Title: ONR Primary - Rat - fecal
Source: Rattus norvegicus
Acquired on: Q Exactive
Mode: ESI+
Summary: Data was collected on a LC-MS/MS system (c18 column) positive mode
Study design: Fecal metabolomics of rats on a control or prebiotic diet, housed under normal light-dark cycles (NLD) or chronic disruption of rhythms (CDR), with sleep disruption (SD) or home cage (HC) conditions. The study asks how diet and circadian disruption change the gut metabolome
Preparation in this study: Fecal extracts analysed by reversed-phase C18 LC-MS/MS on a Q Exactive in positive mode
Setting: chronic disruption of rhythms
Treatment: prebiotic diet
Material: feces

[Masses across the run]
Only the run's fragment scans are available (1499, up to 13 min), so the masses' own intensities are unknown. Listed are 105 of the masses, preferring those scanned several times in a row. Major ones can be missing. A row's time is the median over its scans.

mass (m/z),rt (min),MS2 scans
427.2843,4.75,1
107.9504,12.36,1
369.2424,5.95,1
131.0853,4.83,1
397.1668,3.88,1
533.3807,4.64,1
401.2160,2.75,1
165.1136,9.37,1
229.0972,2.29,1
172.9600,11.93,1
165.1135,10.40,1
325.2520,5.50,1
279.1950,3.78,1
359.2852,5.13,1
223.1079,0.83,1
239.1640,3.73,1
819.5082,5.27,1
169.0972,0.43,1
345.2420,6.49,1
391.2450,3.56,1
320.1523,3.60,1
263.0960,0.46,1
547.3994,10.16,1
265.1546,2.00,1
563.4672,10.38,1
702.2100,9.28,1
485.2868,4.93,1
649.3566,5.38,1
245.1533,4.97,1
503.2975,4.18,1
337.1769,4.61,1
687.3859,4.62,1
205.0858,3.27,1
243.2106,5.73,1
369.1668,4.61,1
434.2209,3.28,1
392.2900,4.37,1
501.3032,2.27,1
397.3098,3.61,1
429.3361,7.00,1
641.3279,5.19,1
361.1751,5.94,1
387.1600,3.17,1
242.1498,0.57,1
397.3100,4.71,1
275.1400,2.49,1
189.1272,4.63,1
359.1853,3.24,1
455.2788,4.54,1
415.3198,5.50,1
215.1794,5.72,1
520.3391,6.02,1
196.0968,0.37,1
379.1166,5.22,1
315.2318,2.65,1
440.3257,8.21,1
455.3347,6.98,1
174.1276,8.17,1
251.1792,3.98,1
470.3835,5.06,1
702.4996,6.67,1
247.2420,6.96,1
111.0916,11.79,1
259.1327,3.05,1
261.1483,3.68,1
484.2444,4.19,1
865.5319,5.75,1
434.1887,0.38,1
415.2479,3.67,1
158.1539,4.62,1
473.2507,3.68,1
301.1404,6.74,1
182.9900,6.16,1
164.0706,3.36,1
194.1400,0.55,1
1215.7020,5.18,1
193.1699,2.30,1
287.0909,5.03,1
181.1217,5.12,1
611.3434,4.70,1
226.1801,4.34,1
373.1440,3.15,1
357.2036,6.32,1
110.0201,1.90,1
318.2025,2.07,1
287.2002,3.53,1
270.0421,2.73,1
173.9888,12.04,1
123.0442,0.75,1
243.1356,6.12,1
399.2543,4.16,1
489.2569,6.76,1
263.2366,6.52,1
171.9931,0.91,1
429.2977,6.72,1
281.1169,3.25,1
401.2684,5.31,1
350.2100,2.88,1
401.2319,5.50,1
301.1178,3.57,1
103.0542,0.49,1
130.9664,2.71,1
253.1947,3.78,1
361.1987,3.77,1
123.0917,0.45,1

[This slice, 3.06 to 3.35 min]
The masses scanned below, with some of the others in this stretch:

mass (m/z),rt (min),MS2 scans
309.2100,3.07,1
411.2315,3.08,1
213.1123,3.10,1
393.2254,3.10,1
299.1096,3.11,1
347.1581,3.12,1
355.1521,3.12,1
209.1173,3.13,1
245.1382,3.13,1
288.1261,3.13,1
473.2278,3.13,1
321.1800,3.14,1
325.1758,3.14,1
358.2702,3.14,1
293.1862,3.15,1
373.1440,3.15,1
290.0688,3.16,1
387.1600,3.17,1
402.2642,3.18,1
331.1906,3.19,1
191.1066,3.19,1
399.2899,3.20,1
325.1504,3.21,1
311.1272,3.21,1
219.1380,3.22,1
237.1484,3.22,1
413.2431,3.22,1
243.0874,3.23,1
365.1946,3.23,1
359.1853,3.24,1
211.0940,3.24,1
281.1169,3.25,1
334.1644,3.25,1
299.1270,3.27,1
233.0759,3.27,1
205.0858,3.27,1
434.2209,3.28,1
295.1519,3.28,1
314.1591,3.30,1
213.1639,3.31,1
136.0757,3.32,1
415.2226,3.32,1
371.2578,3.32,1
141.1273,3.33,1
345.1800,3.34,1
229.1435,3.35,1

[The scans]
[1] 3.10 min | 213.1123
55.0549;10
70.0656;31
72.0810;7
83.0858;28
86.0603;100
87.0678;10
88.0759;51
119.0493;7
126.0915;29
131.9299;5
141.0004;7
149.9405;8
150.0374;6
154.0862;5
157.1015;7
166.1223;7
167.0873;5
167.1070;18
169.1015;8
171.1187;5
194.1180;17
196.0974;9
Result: Losses from the precursor: CH2O2 to 167.1070. By mass alone: 88.0759 C4H10NO+, 83.0858 C6H11+, 72.0810 C4H10N+, 70.0656 C4H8N+, 55.0549 C4H7+.

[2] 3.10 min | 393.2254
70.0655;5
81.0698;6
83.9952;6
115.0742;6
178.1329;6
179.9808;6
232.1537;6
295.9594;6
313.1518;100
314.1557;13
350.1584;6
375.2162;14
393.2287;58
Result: Losses from the precursor: H2O to 375.2162. By mass alone: 81.0698 C6H9+, 70.0655 C4H8N+.

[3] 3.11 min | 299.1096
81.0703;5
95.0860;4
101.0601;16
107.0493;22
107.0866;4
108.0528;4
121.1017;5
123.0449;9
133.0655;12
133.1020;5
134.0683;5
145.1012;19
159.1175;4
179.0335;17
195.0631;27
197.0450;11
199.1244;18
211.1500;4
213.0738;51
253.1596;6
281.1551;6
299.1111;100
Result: Ion formula probably C12H20NaO7+.
Annotated peaks: 81.0703 C6H9+; 95.0860 C7H11+; 101.0601 C5H9O2+ loss of C7H11NaO5; 107.0493 C7H7O+; 107.0866 C8H11+ loss of C4H9NaO7; 121.1017 C9H13+ loss of C3H7NaO7; 123.0449 C7H7O2+; 133.0655 C9H9O+; 133.1020 C10H13+; 145.1012 C11H13+; 179.0335 C9H7O4+; 195.0631 C8H12NaO4+ loss of C4H8O3; 197.0450 C9H9O5+; 213.0738 C8H14NaO5+ loss of C4H6O2; 299.1111 precursor

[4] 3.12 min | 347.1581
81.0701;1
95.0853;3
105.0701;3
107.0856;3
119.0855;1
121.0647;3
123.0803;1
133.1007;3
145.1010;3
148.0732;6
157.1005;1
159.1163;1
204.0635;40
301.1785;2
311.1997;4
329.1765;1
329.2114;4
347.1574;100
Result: Ion formula probably C16H24N2NaO5+. A better scan would help confirm this.
Annotated peaks: 95.0853 C7H11+; 105.0701 C8H9+; 107.0856 C8H11+; 121.0647 C8H9O+; 133.1007 C10H13+; 145.1010 C11H13+; 148.0732 C7H11NNaO+ loss of C9H13NO4; 204.0635 C9H11NNaO3+ loss of C7H13NO2; 347.1574 precursor

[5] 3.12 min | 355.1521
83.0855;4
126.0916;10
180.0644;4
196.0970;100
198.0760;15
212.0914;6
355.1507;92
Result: Ion formula probably C19H24NaO5+. This ion alone may not settle the call. Much of the strong signal is not assigned to this ion.

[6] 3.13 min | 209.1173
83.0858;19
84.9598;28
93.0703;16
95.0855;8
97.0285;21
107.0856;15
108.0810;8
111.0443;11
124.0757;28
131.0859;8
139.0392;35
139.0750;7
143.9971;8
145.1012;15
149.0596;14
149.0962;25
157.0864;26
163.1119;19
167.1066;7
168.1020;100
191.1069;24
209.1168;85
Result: Composition C12H17O3+; not identified further.
Annotated peaks: 83.0858 C6H11+ loss of C6H6O3; 93.0703 C7H9+ loss of C5H8O3; 95.0855 C7H11+ loss of C5H6O3; 97.0285 C5H5O2+ loss of C7H12O; 107.0856 C8H11+ loss of C4H6O3; 111.0443 C6H7O2+ loss of C6H10O; 131.0859 C10H11+ loss of C2H6O3; 139.0392 C7H7O3+ loss of C5H10; 139.0750 C8H11O2+ loss of C4H6O; 145.1012 C11H13+ loss of CH2O2 + H2O; 149.0596 C9H9O2+ loss of C3H8O; 149.0962 C10H13O+ loss of C2H4O2; 157.0864 C8H13O3+ loss of C4H4; 163.1119 C11H15O+ loss of CH2O2; 167.1066 C10H15O2+ loss of C2H2O; 191.1069 C12H15O2+ loss of H2O; 209.1168 precursor

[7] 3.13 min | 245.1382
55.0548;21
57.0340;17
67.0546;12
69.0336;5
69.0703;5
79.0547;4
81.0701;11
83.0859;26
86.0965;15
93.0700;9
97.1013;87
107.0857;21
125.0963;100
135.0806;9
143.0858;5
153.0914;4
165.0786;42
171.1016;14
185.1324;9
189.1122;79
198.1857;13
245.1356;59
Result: Losses from the precursor: C6H10O5 to 83.0859. By mass alone: 125.0963 C8H13O+, 107.0857 C8H11+, 97.1013 C7H13+, 93.0700 C7H9+, 86.0965 C5H12N+, 83.0859 C6H11+, 81.0701 C6H9+, 67.0546 C5H7+, 57.0340 C3H5O+, 55.0548 C4H7+.

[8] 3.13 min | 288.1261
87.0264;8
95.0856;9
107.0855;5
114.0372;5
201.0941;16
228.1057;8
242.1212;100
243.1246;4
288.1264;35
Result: Composition C13H22NO4S+; not identified further.
Annotated peaks: 87.0264 C4H7S+; 95.0856 C7H11+ loss of C6H11NO4S; 107.0855 C8H11+ loss of C5H11NO4S; 114.0372 C5H8NS+ loss of C8H14O4; 201.0941 C10H17O2S+ loss of C3H5NO2; 228.1057 C11H18NO2S+ loss of C2H4O2; 242.1212 C12H20NO2S+ loss of CH2O2; 288.1264 precursor

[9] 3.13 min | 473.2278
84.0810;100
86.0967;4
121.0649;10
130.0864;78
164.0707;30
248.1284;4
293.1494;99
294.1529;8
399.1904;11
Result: Tentative formulas, best first: C25H33N2O7+ 0.77. Under C25H33N2O7+: assigned product ions: 399.1904 C22H27N2O5+, 293.1494 C15H21N2O4+, 248.1284 C14H18NO3+, 164.0707 C9H10NO2+, 130.0864 C6H12NO2+, 121.0649 C8H9O+, 86.0967 C5H12N+, 84.0810 C5H10N+.

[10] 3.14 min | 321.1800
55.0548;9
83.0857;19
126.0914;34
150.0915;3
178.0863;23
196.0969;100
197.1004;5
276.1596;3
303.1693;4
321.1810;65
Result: Ion formula probably C17H25N2O4+.
Annotated peaks: 55.0548 C4H7+; 83.0857 C6H11+; 126.0914 C7H12NO+ loss of C10H13NO3; 178.0863 C10H12NO2+ loss of C7H13NO2; 196.0969 C10H14NO3+ loss of C7H11NO; 303.1693 C17H23N2O3+ loss of H2O; 321.1810 precursor

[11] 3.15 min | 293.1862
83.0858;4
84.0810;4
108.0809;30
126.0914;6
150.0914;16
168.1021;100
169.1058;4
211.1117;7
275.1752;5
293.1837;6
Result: Composition C16H25N2O3+; not identified further.
Annotated peaks: 84.0810 C5H10N+; 108.0809 C7H10N+ loss of C9H15NO3; 126.0914 C7H12NO+ loss of C9H13NO2; 150.0914 C9H12NO+ loss of C7H13NO2; 168.1021 C9H14NO2+ loss of C7H11NO; 211.1117 C15H15O+; 275.1752 C16H23N2O2+ loss of H2O; 293.1837 precursor

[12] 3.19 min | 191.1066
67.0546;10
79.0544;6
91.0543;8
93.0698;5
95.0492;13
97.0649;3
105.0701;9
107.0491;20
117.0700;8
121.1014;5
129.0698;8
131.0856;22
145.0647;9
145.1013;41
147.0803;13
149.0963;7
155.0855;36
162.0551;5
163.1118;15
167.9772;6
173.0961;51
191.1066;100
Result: Composition C12H15O2+; not identified further.
Annotated peaks: 67.0546 C5H7+ loss of C7H8O2; 79.0544 C6H7+ loss of C6H8O2; 91.0543 C7H7+ loss of C5H8O2; 93.0698 C7H9+ loss of C5H6O2; 95.0492 C6H7O+ loss of C6H8O; 97.0649 C6H9O+ loss of C6H6O; 105.0701 C8H9+ loss of C4H6O2; 107.0491 C7H7O+ loss of C5H8O; 117.0700 C9H9+ loss of C3H6O2; 121.1014 C9H13+ loss of C3H2O2; 129.0698 C10H9+ loss of C2H6O2; 131.0856 C10H11+ loss of C2H4O2; 145.0647 C10H9O+ loss of C2H6O; 145.1013 C11H13+ loss of CH2O2; 147.0803 C10H11O+ loss of C2H4O; 149.0963 C10H13O+ loss of C2H2O; 155.0855 C12H11+ loss of 2 H2O; 163.1118 C11H15O+ loss of CO; 173.0961 C12H13O+ loss of H2O; 191.1066 precursor
Ranked candidates: CCC=Cc1oc(O)c2c1CCC=C2 as [M+H]+ (0.09); O=C1CC2CCC(=O)C2CC=CCCO1 as [M+H-H2O]+ (0.05); O=C(O)CCCCCCC1=CC=CC1=O as [M+H-H2O]+ (in silico) (0.04); other (0.82)

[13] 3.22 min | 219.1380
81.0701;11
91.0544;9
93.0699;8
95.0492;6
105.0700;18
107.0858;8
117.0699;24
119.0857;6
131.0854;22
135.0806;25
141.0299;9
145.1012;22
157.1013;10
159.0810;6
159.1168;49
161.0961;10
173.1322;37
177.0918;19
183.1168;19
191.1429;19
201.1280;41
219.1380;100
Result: Composition C14H19O2+; not identified further.
Annotated peaks: 81.0701 C6H9+ loss of C8H10O2; 91.0544 C7H7+ loss of C7H12O2; 93.0699 C7H9+ loss of C7H10O2; 95.0492 C6H7O+ loss of C8H12O; 105.0700 C8H9+ loss of C6H10O2; 107.0858 C8H11+ loss of C6H8O2; 117.0699 C9H9+ loss of C5H10O2; 119.0857 C9H11+ loss of C5H8O2; 131.0854 C10H11+ loss of C4H8O2; 135.0806 C9H11O+ loss of C5H8O; 145.1012 C11H13+ loss of C3H6O2; 157.1013 C12H13+ loss of C2H6O2; 159.0810 C11H11O+ loss of C3H8O; 159.1168 C12H15+ loss of C2H4O2; 161.0961 C11H13O+ loss of C3H6O; 173.1322 C13H17+ loss of CH2O2; 177.0918 C11H13O2+ loss of C3H6; 183.1168 C14H15+ loss of 2 H2O; 191.1429 C13H19O+ loss of CO; 201.1280 C14H17O+ loss of H2O; 219.1380 precursor

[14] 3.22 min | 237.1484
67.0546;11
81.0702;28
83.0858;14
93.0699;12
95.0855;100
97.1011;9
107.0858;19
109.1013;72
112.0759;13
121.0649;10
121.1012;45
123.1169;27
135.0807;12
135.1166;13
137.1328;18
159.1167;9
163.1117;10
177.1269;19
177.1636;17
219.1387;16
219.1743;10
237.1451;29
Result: Composition C14H21O3+; not identified further.
Annotated peaks: 67.0546 C5H7+ loss of C9H14O3; 81.0702 C6H9+ loss of C8H12O3; 83.0858 C6H11+ loss of C8H10O3; 93.0699 C7H9+ loss of C7H12O3; 95.0855 C7H11+ loss of C7H10O3; 97.1011 C7H13+ loss of C7H8O3; 107.0858 C8H11+ loss of C6H10O3; 109.1013 C8H13+ loss of C6H8O3; 121.0649 C8H9O+ loss of C6H12O2; 121.1012 C9H13+ loss of C5H8O3; 123.1169 C9H15+ loss of C5H6O3; 135.0807 C9H11O+ loss of C5H10O2; 135.1166 C10H15+ loss of C4H6O3; 137.1328 C10H17+ loss of C4H4O3; 159.1167 C12H15+ loss of C2H6O3; 163.1117 C11H15O+ loss of C3H6O2; 177.1269 C12H17O+ loss of C2H4O2; 219.1387 C14H19O2+ loss of H2O

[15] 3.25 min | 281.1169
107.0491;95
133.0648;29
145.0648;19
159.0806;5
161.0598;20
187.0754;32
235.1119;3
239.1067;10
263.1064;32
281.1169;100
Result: Composition C18H17O3+; not identified further.
Annotated peaks: 107.0491 C7H7O+ loss of C11H10O2; 133.0648 C9H9O+ loss of C9H8O2; 145.0648 C10H9O+ loss of C8H8O2; 159.0806 C11H11O+ loss of C7H6O2; 161.0598 C10H9O2+ loss of C8H8O; 187.0754 C12H11O2+ loss of C6H6O; 239.1067 C16H15O2+ loss of C2H2O; 263.1064 C18H15O2+ loss of H2O; 281.1169 precursor

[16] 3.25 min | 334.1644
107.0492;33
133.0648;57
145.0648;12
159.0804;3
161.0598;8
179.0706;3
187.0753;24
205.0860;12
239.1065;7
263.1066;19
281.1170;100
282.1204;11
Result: C18H24NO5+; most likely C18H20O5 as [M+NH4]+. No structure assigned.
Annotated peaks: 107.0492 C7H7O+; 133.0648 C9H9O+; 145.0648 C10H9O+ loss of C8H15NO4; 161.0598 C10H9O2+ loss of C8H15NO3; 187.0753 C12H11O2+ loss of C6H13NO3; 205.0860 C12H13O3+ loss of C6H11NO2; 239.1065 C16H15O2+; 263.1066 C18H15O2+; 281.1170 C18H17O3+ loss of 2 H2O + NH3

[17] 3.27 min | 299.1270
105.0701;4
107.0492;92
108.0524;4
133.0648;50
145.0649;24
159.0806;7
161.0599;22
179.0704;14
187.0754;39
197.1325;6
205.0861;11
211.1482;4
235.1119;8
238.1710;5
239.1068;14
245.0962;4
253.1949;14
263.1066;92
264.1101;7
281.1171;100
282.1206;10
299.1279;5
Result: Comes out with scan 16, and the two masses fit one molecule, C18H20O5, as [M+NH4]+ there and [M+H-H2O]+ here. Without that clue: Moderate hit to Enterolactone, O=C1OCC(Cc2cccc(O)c2)C1Cc1cccc(O)c1; C18H18O4 as [M+H]+. The formula is firmer than the structure.
Annotated peaks: 107.0492 C7H7O+ loss of C11H12O3; 133.0648 C9H9O+ loss of C9H10O3; 145.0649 C10H9O+ loss of C8H10O3; 159.0806 C11H11O+ loss of C7H8O3; 161.0599 C10H9O2+ loss of C8H10O2; 179.0704 C10H11O3+ loss of C8H8O; 187.0754 C12H11O2+ loss of C6H8O2; 205.0861 C12H13O3+ loss of C6H6O; 235.1119 C17H15O+ loss of CH2O2 + H2O; 239.1068 C16H15O2+ loss of C2H4O2; 263.1066 C18H15O2+ loss of 2 H2O; 281.1171 C18H17O3+ loss of H2O; 299.1279 precursor

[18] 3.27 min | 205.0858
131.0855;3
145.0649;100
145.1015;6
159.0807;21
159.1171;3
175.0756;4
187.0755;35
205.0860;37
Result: Composition C12H13O3+; not identified further.
Annotated peaks: 145.0649 C10H9O+ loss of C2H4O2; 159.0807 C11H11O+ loss of CH2O2; 187.0755 C12H11O2+ loss of H2O; 205.0860 precursor

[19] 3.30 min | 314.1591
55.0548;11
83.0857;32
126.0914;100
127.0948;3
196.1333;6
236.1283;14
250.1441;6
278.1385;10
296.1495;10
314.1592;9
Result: Composition C15H24NO6+; not identified further. Class: Carboxylic acids and derivatives.
Annotated peaks: 55.0548 C4H7+; 83.0857 C6H11+; 126.0914 C7H12NO+ loss of C8H12O5; 196.1333 C11H18NO2+ loss of C4H6O4; 236.1283 C13H18NO3+ loss of C2H6O3; 250.1441 C14H20NO3+ loss of CH2O2 + H2O; 278.1385 C15H20NO4+ loss of 2 H2O; 296.1495 C15H22NO5+ loss of H2O; 314.1592 precursor

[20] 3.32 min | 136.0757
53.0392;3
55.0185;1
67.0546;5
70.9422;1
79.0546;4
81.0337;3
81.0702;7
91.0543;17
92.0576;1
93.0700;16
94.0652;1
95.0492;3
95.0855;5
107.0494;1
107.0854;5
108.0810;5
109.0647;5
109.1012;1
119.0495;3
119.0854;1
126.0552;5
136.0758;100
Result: Composition C8H10NO+; not identified further.
Annotated peaks: 53.0392 C4H5+ loss of C4H5NO; 55.0185 C3H3O+ loss of C5H7N; 67.0546 C5H7+ loss of C3H3NO; 79.0546 C6H7+ loss of C2H3NO; 81.0337 C5H5O+ loss of C3H5N; 81.0702 C6H9+ loss of C2HNO; 91.0543 C7H7+ loss of CH3NO; 93.0700 C7H9+ loss of HNCO; 94.0652 C6H8N+ loss of C2H2O; 95.0492 C6H7O+ loss of C2H3N; 107.0494 C7H7O+ loss of CH3N; 108.0810 C7H10N+ loss of CO; 109.0647 C7H9O+ loss of HCN; 119.0495 C8H7O+ loss of NH3; 136.0758 precursor

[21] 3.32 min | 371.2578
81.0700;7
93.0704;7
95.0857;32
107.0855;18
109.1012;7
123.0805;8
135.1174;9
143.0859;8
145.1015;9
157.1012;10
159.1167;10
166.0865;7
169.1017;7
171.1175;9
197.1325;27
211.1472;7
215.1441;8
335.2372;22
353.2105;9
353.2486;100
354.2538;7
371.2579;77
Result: Composition C24H35O3+; not identified further.
Annotated peaks: 81.0700 C6H9+; 93.0704 C7H9+; 95.0857 C7H11+; 107.0855 C8H11+; 109.1012 C8H13+; 123.0805 C8H11O+; 135.1174 C10H15+; 143.0859 C11H11+; 145.1015 C11H13+; 157.1012 C12H13+; 159.1167 C12H15+; 169.1017 C13H13+; 171.1175 C13H15+; 197.1325 C15H17+ loss of C9H18O3; 215.1441 C15H19O+ loss of C9H16O2; 335.2372 C24H31O+ loss of 2 H2O; 353.2486 C24H33O2+ loss of H2O; 371.2579 precursor

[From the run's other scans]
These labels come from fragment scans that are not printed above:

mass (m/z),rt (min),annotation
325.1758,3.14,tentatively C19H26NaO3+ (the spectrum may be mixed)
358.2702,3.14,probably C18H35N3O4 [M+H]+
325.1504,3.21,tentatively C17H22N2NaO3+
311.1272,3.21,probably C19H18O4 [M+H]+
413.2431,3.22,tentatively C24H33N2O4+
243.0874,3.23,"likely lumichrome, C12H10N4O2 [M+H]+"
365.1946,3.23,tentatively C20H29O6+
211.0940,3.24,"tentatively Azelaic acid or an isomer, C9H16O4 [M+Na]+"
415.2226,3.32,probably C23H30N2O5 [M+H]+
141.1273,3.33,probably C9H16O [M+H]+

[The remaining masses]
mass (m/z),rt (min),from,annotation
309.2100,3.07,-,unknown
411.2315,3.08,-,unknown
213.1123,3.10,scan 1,unknown
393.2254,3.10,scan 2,unknown
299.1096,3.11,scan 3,tentatively C12H20NaO7+
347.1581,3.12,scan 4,tentatively C16H24N2NaO5+
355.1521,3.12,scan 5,tentatively C19H24NaO5+ (the spectrum may be mixed)
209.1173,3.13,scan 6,C12H17O3+
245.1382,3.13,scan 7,unknown
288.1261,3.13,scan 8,C13H22NO4S+
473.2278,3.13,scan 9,unknown
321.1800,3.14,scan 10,tentatively C17H25N2O4+
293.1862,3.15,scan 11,C16H25N2O3+
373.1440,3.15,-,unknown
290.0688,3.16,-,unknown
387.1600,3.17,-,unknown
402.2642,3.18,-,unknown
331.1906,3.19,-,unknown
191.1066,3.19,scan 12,C12H15O2+
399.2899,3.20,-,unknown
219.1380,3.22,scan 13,C14H19O2+
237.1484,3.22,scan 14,C14H21O3+
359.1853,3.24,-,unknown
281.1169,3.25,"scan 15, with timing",probably [M+H-H2O]+ of the molecule that gives 299.1270 (tentatively Enterolactone or an isomer)
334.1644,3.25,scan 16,probably C18H20O5 [M+NH4]+
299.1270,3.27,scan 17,"tentatively Enterolactone or an isomer, C18H18O4 [M+H]+"
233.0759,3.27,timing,probably [M+2Na-H]+ of the molecule that gives 211.0940 (tentatively Azelaic acid or an isomer)
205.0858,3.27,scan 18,C12H13O3+
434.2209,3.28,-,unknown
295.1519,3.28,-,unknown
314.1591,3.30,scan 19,C15H24NO6+
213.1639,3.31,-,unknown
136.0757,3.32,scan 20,C8H10NO+
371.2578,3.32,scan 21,C24H35O3+
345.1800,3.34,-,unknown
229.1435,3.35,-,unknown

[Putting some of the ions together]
- At 3.24 min, 2 masses probably come from one molecule, tentatively Azelaic acid or an isomer (C9H16O4): 211.0940 [M+Na]+ and 233.0759 [M+2Na-H]+.
- At 3.27 min, 2 masses probably come from one molecule, tentatively Enterolactone or an isomer (C18H18O4): 299.1270 [M+H]+ and 281.1169 [M+H-H2O]+.